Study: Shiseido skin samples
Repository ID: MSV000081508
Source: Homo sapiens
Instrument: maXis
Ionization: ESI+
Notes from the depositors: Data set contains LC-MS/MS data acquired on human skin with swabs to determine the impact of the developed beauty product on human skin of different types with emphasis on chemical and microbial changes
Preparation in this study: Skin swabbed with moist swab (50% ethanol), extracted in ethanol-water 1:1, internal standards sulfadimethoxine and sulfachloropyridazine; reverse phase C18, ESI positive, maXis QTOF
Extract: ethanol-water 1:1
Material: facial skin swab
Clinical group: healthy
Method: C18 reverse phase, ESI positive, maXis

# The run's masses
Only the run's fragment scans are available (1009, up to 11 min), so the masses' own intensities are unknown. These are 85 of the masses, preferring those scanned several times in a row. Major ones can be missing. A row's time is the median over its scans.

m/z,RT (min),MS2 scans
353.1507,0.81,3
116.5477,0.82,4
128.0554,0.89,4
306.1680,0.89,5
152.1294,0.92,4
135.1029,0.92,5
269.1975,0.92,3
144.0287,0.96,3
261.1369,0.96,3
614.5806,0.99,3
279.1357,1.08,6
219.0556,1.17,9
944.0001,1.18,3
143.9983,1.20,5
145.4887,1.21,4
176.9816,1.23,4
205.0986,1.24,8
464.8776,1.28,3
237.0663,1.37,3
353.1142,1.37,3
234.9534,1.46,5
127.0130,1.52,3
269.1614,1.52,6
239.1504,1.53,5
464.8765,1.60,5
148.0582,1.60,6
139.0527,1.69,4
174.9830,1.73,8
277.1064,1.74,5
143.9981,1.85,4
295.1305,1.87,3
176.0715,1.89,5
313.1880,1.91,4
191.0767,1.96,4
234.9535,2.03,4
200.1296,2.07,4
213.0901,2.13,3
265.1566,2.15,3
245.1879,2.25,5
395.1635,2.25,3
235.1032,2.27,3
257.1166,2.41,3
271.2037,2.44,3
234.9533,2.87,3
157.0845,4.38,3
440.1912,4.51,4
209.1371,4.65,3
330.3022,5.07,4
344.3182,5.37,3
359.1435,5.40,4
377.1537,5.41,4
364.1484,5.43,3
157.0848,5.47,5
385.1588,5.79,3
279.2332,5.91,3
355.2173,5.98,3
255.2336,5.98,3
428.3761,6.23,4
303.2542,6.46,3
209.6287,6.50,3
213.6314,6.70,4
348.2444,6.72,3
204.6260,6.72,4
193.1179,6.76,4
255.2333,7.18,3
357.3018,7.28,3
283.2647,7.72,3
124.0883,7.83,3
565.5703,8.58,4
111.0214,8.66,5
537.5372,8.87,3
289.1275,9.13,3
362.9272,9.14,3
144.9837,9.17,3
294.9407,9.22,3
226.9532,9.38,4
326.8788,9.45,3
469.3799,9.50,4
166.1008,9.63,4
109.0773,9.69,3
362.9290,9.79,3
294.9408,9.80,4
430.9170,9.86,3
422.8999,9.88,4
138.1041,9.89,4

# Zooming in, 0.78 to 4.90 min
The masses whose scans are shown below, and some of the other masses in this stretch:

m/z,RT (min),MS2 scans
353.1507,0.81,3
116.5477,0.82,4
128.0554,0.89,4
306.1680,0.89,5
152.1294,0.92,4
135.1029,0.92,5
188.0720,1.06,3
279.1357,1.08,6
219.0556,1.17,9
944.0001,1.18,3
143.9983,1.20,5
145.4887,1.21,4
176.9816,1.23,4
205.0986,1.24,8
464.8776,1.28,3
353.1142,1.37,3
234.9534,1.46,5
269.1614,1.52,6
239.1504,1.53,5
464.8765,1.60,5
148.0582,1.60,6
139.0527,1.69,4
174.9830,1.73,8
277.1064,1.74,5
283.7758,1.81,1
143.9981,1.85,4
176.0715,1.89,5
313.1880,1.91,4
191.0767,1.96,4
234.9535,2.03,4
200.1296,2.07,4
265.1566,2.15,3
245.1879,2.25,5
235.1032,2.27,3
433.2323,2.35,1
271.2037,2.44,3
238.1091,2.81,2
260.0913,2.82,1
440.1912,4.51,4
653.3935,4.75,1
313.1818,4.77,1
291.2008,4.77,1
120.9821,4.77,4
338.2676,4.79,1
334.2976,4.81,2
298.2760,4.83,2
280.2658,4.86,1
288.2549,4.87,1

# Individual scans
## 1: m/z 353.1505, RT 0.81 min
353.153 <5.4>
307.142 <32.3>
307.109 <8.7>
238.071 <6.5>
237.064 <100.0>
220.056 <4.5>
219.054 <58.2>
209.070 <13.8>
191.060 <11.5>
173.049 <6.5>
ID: Tentative composition C20H21N2O4+. (p = 0.71).
Peak formulas, by exact mass:
- 353.153 precursor
- 307.142 C19H19N2O2+ (loss of CH2O2)
- 307.109 C18H15N2O3+ (loss of C2H6O)
- 237.064 C14H9N2O2+ (loss of C6H12O2)
- 209.070 C13H9N2O+ (loss of C7H12O3)
- 191.060 C13H7N2+ (loss of C7H14O4)

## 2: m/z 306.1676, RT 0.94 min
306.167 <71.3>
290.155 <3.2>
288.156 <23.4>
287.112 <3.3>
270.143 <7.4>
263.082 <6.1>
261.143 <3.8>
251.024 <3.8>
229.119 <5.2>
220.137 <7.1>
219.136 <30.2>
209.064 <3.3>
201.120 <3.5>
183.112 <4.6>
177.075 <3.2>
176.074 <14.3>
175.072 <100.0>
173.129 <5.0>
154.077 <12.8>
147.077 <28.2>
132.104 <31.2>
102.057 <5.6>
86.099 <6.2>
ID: C12H24N3O6+; most likely C12H23N3O6 as [M+H]+. No structure assigned. (p = 0.97). Class: Polypeptides.
Peak formulas, by exact mass:
- 306.167 precursor
- 288.156 C12H22N3O5+ (loss of H2O)
- 270.143 C12H20N3O4+ (loss of 2 H2O)
- 229.119 C10H17N2O4+ (loss of C2H7NO2)
- 219.136 C9H19N2O4+ (loss of C3H5NO2)
- 183.112 C9H15N2O2+ (loss of C3H9NO4)
- 175.072 C6H11N2O4+ (loss of C6H13NO2)
- 173.129 C8H17N2O2+ (loss of C4H7NO4)
- 147.077 C5H11N2O3+ (loss of C7H13NO3)
- 102.057 C4H8NO2+

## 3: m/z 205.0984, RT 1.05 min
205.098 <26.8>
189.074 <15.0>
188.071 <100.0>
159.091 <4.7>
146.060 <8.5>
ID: Composition C11H13N2O2+; not identified further. (p = 1.00). Class: Indoles and derivatives.
Peak formulas, by exact mass:
- 205.098 precursor
- 188.071 C11H10NO2+ (loss of NH3)
- 159.091 C10H11N2+ (loss of CH2O2)
- 146.060 C9H8NO+ (loss of C2H5NO)

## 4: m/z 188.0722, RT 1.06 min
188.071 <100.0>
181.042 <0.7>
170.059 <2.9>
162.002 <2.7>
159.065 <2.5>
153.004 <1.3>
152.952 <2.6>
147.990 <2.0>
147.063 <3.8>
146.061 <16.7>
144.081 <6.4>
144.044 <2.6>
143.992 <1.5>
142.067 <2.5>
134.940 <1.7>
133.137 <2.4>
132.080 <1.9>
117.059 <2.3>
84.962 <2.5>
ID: Composition C11H10NO2+; not identified further. (p = 0.96).
Peak formulas, by exact mass:
- 188.071 precursor
- 170.059 C11H8NO+ (loss of H2O)
- 146.061 C9H8NO+ (loss of C2H2O)
- 144.081 C10H10N+ (loss of CO2)
- 144.044 C9H6NO+ (loss of C2H4O)
- 142.067 C10H8N+ (loss of CH2O2)
- 132.080 C9H10N+ (loss of C2O2)

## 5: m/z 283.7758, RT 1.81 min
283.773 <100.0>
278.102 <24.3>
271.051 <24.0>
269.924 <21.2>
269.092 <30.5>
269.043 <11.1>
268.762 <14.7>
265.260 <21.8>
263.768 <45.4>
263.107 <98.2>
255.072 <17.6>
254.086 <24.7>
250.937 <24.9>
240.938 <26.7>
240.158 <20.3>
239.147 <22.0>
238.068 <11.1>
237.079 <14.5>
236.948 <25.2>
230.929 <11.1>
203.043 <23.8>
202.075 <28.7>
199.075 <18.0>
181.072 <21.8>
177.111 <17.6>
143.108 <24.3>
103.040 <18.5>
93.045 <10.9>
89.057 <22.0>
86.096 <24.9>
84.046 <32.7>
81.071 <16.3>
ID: Neutral losses: HF to 263.768. Low-mass fragments fit 81.071 C6H9+.

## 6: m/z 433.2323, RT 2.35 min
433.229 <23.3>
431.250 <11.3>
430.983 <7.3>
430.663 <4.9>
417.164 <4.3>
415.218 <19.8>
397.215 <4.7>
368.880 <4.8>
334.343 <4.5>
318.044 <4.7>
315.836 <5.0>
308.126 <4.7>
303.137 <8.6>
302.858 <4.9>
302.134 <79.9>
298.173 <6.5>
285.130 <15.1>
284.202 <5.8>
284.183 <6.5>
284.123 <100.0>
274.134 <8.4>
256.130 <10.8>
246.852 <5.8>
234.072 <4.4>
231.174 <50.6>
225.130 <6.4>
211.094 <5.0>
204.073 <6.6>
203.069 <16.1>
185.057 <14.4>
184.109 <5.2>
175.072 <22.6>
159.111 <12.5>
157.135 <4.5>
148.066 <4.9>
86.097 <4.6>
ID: C18H33N4O8+; most likely C18H32N4O8 as [M+H]+. No structure assigned. (p = 0.94).
Peak formulas, by exact mass:
- 433.229 precursor
- 415.218 C18H31N4O7+ (loss of H2O)
- 302.134 C12H20N3O6+ (loss of C6H13NO2)
- 285.130 C9H21N2O8+ (loss of C9H12N2)
- 284.123 C12H18N3O5+ (loss of C6H15NO3)
- 234.072 C7H12N3O6+ (loss of C11H21NO2)
- 231.174 C16H23O+
- 225.130 C16H17O+
- 211.094 C6H15N2O6+
- 185.057 C7H9N2O4+
- 184.109 C8H14N3O2+
- 175.072 C6H11N2O4+
- 157.135 C8H17N2O+
- 86.097 C5H12N+

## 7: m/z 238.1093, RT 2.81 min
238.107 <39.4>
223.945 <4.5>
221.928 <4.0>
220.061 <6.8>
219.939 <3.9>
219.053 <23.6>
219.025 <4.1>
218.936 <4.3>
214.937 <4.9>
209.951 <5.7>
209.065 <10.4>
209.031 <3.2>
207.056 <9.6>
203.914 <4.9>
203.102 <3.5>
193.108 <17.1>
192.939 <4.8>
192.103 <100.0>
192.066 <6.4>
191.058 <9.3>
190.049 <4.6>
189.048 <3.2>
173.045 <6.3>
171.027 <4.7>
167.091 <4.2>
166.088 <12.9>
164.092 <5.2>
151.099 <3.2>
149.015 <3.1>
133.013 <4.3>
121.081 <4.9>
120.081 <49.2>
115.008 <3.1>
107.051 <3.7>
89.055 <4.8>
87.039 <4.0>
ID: Tentatively N-lactoyl-phenylalanine, CC(O)C(=O)NC(Cc1ccccc1)C(=O)O or a related isomer (C12H15NO4, [M+H]+). (p = 0.58).
Structure candidates for C12H15NO4 [M+H]+, most likely first:
- N-lactoyl-phenylalanine, CC(O)C(=O)NC(Cc1ccccc1)C(=O)O (35%)
- 3-hydroxypropionyl phenylalanine, O=C(CCO)NC(Cc1ccccc1)C(=O)O (11%)
- 2-[(2-methoxyacetyl)amino]-3-phenylpropanoic acid, COCC(=O)NC(Cc1ccccc1)C(=O)O (4%)
- not listed (50%)
Peak formulas, by exact mass:
- 238.107 precursor
- 192.103 C11H14NO2+ (loss of CH2O2)
- 192.066 C10H10NO3+ (loss of C2H6O)
- 190.049 C10H8NO3+
- 166.088 C9H12NO2+ (loss of C3H4O2)
- 120.081 C8H10N+ (loss of C4H6O4)

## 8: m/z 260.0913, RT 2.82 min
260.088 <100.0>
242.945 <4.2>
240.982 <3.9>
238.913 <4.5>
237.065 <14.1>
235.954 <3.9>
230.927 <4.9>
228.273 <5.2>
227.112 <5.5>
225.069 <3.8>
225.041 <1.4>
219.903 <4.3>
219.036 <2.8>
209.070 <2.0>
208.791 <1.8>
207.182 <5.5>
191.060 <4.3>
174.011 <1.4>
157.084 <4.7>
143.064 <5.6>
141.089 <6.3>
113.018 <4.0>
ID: Comes out with scan 7, and together they fit one molecule, C12H15NO4, as [M+H]+ there and [M+Na]+ here. So this ion is probably C12H15NNaO4+.

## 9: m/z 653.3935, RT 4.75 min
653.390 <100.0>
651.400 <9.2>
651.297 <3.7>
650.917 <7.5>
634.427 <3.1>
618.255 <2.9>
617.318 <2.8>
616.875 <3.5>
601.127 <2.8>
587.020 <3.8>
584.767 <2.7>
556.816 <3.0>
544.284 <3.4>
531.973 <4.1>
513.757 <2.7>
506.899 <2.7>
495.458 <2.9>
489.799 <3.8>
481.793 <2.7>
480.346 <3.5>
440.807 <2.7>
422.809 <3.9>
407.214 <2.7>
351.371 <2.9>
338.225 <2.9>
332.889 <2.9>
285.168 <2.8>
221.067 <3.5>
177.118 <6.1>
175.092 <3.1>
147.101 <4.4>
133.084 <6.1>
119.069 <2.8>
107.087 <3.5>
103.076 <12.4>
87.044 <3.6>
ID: Low-mass fragments fit 119.069 C5H11O3+, 107.087 C8H11+, 87.044 C4H7O2+.

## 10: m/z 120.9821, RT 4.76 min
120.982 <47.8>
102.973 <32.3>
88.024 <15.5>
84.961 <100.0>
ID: Likely inorganic or metal-containing ion. This scan alone may not settle the call. (p = 0.75)

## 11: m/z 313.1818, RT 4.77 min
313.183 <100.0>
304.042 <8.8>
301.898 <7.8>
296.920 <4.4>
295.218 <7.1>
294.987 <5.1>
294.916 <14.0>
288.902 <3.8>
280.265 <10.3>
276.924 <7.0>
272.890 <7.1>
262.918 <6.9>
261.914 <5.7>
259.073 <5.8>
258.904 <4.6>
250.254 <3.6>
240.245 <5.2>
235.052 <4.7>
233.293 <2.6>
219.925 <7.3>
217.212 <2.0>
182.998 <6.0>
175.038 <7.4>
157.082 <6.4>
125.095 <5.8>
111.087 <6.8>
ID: Tentative composition C15H30NaO3S+. Another ion of the same compound would help confirm this.

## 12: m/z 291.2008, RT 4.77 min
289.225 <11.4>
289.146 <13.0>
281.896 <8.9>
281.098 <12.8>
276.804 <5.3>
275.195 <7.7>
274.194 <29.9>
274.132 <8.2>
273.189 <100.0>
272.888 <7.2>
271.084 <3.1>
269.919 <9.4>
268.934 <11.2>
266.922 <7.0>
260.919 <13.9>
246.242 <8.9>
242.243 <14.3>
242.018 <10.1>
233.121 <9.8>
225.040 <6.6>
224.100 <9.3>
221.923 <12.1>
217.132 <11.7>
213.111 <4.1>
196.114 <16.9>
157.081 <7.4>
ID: Tentative composition C15H31O3S+. This scan alone may not settle the call.

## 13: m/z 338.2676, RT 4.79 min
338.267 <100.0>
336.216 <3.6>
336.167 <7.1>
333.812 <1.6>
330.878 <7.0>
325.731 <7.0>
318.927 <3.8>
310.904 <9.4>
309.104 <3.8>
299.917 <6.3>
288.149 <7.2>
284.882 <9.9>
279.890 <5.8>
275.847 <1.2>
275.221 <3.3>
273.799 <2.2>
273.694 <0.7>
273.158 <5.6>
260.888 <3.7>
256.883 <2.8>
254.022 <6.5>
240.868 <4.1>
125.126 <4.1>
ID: Tentative composition C18H37NNaO3+. Another ion of the same compound would help confirm this.

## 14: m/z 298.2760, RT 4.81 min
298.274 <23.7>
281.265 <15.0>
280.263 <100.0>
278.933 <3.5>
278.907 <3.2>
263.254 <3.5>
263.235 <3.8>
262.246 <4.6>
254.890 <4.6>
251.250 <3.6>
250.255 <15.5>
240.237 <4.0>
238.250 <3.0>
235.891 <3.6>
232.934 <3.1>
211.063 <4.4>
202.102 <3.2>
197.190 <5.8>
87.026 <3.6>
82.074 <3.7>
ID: C18H36NO2+; most likely C18H35NO2 as [M+H]+. No structure assigned. This scan alone may not settle the call. (p = 0.81).
Peak formulas, by exact mass:
- 298.274 precursor
- 280.263 C18H34NO+ (loss of H2O)
- 250.255 C17H32N+ (loss of CH4O2)
- 197.190 C13H25O+ (loss of C5H11NO)

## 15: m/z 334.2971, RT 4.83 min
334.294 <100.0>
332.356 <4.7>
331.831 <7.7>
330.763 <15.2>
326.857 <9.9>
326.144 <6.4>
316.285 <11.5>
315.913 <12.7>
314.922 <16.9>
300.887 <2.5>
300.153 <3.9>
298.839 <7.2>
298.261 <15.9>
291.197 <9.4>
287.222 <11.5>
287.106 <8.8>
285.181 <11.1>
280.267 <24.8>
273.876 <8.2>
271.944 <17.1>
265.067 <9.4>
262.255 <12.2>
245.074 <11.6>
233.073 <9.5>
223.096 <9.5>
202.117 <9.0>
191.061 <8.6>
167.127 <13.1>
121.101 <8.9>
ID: Tentative composition C18H40NO4+. This scan alone may not settle the call.

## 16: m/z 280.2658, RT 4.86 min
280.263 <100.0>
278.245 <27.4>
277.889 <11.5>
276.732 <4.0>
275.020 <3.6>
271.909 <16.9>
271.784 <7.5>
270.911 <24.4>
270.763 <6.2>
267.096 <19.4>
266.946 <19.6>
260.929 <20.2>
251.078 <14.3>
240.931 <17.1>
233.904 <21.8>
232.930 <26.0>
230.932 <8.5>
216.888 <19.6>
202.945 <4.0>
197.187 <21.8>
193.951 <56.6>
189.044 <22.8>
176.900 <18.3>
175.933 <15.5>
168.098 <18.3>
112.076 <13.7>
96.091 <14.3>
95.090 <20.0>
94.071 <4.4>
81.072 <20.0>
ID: Tentative composition C18H34NO+. This scan alone may not settle the call. Some main peaks are unassigned, so the spectrum may be mixed.

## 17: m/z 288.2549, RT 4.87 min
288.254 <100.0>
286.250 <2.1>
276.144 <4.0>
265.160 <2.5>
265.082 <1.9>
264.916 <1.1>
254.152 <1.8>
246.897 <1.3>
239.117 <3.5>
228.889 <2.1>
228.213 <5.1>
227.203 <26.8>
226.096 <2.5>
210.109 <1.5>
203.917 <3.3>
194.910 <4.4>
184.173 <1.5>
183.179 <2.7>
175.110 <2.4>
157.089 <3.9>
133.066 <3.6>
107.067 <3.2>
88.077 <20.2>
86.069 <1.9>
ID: Tentatively Lauryl diethanolamide, CCCCCCCCCCCC(=O)N(CCO)CCO or a related isomer (C16H33NO3, [M+H]+). (p = 0.60).
Structure candidates for C16H33NO3 [M+H]+, most likely first:
- Lauryl diethanolamide, CCCCCCCCCCCC(=O)N(CCO)CCO (39%)
- 2-(2-hydroxyethylamino)ethyl dodecanoate, CCCCCCCCCCCC(=O)OCCNCCO (8%)
- not listed (53%)
Peak formulas, by exact mass:
- 288.254 precursor
- 227.203 C14H27O2+ (loss of C2H7NO)
- 88.077 C4H10NO+

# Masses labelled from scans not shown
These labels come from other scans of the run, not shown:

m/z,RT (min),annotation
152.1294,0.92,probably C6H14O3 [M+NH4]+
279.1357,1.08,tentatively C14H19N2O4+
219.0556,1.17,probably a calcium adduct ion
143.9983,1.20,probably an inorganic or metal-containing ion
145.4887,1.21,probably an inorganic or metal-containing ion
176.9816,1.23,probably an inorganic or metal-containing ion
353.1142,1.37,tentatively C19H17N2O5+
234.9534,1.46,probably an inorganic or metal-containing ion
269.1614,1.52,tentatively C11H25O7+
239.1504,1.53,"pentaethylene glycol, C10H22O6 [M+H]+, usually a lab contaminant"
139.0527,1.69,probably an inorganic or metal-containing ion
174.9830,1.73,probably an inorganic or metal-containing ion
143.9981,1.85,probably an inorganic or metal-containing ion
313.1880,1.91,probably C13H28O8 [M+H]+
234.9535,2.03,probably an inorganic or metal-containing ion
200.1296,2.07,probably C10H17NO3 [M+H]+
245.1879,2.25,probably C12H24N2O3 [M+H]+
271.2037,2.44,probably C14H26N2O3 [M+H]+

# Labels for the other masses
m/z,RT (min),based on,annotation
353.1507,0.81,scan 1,tentatively C20H21N2O4+
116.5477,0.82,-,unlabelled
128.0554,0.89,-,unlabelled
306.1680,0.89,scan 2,probably C12H23N3O6 [M+H]+
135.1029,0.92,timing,probably [M+H]+ of the molecule that gives 152.1294 (C6H14O3)
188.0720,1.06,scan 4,C11H10NO2+
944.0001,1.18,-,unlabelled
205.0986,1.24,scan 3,C11H13N2O2+
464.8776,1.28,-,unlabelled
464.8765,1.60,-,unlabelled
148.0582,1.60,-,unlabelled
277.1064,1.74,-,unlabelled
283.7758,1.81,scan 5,unlabelled
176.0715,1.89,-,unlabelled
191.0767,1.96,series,"probably an ethoxylated polymer, in a series with steps of C2H4O"
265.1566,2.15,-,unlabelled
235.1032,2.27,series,"probably an ethoxylated polymer, in a series with steps of C2H4O"
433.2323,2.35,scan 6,probably C18H32N4O8 [M+H]+
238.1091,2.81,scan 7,"tentatively N-lactoyl-phenylalanine or an isomer, C12H15NO4 [M+H]+"
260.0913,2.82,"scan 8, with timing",probably [M+Na]+ of the molecule that gives 238.1091 (tentatively N-lactoyl-phenylalanine or an isomer)
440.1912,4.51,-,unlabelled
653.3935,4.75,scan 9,unlabelled
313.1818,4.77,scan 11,tentatively C15H30NaO3S+
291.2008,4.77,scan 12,tentatively C15H31O3S+
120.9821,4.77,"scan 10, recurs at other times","probably an inorganic or metal-containing ion (perhaps background, or a peak's tail)"
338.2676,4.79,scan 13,tentatively C18H37NNaO3+
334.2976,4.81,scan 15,tentatively C18H40NO4+
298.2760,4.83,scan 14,probably C18H35NO2 [M+H]+
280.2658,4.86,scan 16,tentatively C18H34NO+ (the spectrum may be mixed)
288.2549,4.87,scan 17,"tentatively Lauryl diethanolamide or an isomer, C16H33NO3 [M+H]+, usually a lab contaminant"

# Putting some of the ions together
- At 0.92 min, 2 masses probably come from one molecule, C6H14O3: 152.1294 [M+NH4]+ and 135.1029 [M+H]+.
- At 2.81 min, 2 masses probably come from one molecule, tentatively N-lactoyl-phenylalanine or an isomer (C12H15NO4): 238.1091 [M+H]+ and 260.0913 [M+Na]+.